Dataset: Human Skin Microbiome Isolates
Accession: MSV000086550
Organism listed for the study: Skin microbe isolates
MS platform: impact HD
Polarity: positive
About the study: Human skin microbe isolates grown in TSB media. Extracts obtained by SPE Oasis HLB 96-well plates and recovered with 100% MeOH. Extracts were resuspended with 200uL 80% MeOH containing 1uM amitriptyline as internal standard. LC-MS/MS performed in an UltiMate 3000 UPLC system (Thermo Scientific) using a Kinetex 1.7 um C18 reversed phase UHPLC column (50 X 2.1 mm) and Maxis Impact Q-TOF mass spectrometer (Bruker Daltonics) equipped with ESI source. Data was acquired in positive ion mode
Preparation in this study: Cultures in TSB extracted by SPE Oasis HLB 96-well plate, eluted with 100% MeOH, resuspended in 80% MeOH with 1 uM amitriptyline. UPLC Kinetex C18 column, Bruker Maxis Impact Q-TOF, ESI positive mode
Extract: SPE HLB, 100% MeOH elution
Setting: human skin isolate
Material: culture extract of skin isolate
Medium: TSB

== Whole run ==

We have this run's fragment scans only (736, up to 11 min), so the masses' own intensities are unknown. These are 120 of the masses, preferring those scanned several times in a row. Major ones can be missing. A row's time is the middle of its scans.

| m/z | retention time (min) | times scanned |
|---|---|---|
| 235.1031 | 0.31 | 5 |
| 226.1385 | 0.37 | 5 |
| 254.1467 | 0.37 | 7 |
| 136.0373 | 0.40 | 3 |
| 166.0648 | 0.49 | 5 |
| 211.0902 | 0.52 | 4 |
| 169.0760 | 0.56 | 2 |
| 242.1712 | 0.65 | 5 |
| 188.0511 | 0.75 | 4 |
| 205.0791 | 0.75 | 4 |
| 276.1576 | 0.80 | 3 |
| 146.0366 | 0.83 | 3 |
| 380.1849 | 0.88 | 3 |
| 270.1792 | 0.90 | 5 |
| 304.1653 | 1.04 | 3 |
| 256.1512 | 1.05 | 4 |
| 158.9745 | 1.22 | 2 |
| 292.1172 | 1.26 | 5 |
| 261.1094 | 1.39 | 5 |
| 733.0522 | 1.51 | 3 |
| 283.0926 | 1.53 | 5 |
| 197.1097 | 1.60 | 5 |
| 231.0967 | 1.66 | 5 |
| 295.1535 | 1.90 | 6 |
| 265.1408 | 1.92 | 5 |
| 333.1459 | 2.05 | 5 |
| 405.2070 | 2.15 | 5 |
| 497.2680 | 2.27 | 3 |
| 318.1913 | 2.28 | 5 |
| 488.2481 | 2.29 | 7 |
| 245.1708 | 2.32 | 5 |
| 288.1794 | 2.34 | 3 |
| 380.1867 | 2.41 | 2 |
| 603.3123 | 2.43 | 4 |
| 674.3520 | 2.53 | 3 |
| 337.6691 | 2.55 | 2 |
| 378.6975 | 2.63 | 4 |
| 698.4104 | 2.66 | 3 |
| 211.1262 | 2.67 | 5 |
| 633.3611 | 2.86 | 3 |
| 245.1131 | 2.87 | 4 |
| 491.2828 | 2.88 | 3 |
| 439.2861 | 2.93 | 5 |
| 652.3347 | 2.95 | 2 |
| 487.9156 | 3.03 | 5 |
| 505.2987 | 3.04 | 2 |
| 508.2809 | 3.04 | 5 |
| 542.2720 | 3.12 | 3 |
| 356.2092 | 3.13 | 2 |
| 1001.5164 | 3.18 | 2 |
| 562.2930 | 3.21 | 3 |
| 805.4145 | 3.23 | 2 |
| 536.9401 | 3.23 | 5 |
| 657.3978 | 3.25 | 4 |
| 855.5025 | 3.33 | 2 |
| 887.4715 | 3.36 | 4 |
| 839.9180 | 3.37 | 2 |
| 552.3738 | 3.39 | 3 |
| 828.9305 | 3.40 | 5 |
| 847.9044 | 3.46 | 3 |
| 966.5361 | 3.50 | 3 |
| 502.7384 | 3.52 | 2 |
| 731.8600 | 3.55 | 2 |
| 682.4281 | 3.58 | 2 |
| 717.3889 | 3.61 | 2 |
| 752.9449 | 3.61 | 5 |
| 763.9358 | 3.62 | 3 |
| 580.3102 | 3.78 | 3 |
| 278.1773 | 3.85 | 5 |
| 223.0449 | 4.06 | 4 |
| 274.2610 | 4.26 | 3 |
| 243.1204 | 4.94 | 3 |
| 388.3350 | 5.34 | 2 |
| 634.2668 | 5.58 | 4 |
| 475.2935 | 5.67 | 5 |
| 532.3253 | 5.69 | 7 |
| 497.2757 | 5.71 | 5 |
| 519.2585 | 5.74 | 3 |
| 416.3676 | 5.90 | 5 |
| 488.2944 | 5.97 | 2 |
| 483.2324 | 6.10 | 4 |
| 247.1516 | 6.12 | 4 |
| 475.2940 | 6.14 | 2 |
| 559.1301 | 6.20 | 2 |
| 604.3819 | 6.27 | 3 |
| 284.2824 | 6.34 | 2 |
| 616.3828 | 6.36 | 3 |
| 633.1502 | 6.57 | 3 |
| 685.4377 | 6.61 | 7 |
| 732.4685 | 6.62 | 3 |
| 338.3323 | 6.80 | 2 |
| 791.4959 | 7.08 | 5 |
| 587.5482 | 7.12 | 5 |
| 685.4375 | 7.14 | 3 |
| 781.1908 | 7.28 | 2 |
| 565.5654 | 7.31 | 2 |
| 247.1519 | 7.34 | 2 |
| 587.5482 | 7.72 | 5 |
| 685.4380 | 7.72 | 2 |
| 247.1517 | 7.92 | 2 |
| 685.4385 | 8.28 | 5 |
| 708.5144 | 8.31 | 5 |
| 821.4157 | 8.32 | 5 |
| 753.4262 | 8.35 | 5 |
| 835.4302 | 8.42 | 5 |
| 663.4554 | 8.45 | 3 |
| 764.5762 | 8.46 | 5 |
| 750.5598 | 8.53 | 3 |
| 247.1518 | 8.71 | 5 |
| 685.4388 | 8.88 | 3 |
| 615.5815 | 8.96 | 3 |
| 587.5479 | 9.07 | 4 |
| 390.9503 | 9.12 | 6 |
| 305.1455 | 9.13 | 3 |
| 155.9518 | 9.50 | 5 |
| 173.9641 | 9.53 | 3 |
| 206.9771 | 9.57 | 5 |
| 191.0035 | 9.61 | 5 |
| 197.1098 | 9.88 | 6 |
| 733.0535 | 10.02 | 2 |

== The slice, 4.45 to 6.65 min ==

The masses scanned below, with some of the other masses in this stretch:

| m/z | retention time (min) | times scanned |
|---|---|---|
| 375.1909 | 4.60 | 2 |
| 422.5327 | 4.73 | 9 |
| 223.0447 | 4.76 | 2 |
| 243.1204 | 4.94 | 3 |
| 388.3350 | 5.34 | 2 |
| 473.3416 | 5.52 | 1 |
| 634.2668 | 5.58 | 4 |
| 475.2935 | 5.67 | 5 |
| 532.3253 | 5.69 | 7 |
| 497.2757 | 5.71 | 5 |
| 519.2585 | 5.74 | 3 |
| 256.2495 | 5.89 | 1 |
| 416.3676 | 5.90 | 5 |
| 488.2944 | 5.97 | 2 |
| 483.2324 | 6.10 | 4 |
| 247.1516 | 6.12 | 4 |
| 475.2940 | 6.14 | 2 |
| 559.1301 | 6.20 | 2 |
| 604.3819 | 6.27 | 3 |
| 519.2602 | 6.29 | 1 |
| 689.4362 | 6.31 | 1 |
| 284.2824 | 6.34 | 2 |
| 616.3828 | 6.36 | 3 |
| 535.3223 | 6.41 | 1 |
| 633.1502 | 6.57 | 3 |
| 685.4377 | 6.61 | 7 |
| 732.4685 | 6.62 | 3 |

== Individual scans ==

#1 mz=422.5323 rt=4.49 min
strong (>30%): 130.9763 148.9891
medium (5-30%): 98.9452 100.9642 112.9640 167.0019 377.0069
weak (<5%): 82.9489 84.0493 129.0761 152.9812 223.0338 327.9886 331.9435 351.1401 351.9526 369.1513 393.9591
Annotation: Reads as inorganic or metal-containing ion. Estimated probability 0.80.

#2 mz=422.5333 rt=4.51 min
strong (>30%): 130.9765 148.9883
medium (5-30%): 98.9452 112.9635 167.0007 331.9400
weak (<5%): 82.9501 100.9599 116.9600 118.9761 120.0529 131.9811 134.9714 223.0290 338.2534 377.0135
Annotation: Reads as inorganic or metal-containing ion. Estimated probability 0.80.

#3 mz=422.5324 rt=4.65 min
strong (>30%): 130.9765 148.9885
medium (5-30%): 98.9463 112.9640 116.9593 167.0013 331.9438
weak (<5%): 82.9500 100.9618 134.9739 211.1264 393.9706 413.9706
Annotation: Reads as inorganic or metal-containing ion. Estimated probability 0.80.

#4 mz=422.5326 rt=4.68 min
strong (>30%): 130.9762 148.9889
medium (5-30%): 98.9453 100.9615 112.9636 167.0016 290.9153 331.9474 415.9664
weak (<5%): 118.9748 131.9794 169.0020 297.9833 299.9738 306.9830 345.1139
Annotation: Reads as inorganic or metal-containing ion. Estimated probability 0.80.

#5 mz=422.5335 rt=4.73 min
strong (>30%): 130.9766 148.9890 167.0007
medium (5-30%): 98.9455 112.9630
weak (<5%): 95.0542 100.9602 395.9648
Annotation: Reads as inorganic or metal-containing ion. Estimated probability 0.80.

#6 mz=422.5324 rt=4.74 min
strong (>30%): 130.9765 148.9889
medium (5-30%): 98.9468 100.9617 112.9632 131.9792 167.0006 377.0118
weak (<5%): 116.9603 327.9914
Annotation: Reads as inorganic or metal-containing ion. Estimated probability 0.80.

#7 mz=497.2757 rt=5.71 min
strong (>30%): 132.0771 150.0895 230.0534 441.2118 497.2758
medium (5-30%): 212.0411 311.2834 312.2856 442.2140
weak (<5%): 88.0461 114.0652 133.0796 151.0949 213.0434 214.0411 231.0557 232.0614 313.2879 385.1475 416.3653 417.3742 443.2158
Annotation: Best ion formula, uncertain: C27H37N4O5+. A better scan would help confirm this.

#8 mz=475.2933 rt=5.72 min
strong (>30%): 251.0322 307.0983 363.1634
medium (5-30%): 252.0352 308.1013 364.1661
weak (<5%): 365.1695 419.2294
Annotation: Best ion formula, uncertain: C26H35N8O+. This ion alone may not settle the call. Some main peaks are unassigned, so the spectrum may be mixed.

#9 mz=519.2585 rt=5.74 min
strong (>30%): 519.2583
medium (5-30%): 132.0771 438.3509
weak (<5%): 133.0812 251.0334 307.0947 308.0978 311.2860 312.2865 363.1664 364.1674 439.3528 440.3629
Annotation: Best ion formula, uncertain: C27H36N4NaO5+. This ion alone may not settle the call.

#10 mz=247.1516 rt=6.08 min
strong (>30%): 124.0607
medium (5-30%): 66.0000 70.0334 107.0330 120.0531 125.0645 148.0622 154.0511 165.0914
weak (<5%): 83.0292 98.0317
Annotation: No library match. No formula scored well.

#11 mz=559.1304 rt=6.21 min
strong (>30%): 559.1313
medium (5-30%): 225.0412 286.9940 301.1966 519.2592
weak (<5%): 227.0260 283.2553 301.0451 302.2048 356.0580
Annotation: Best ion formula, uncertain: C26H25ClN6NaO3S+. A better scan would help confirm this.

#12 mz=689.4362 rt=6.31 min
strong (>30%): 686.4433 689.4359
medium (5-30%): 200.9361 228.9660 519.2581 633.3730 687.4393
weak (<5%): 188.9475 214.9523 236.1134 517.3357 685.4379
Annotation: Best ion formula, uncertain: C34H67NaO10P+. A better scan would help confirm this.

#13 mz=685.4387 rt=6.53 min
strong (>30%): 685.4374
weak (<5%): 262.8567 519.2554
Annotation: Best ion formula, uncertain: C42H63NaO4P+. A better scan would help confirm this.

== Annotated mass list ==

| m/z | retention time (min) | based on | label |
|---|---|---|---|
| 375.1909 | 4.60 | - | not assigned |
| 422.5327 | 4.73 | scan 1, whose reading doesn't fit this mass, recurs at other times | not assigned (perhaps background, or a peak's tail) |
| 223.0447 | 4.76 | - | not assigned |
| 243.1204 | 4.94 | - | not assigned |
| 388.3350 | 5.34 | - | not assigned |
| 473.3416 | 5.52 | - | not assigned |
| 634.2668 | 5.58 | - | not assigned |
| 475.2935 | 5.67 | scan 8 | tentatively C26H35N8O+ (the spectrum may be mixed) |
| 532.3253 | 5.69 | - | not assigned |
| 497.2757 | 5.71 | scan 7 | tentatively C27H37N4O5+ |
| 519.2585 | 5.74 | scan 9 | tentatively C27H36N4NaO5+ |
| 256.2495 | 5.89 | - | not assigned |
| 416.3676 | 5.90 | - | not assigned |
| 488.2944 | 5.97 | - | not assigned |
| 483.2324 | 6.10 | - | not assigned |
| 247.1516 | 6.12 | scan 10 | not assigned |
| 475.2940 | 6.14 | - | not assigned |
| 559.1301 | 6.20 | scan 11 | tentatively C26H25ClN6NaO3S+ |
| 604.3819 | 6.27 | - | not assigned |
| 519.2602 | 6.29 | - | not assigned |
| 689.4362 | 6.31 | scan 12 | tentatively C34H67NaO10P+ |
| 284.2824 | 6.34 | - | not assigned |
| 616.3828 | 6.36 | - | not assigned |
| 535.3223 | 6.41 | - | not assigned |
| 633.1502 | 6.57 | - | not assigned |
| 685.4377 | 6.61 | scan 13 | tentatively C42H63NaO4P+ |
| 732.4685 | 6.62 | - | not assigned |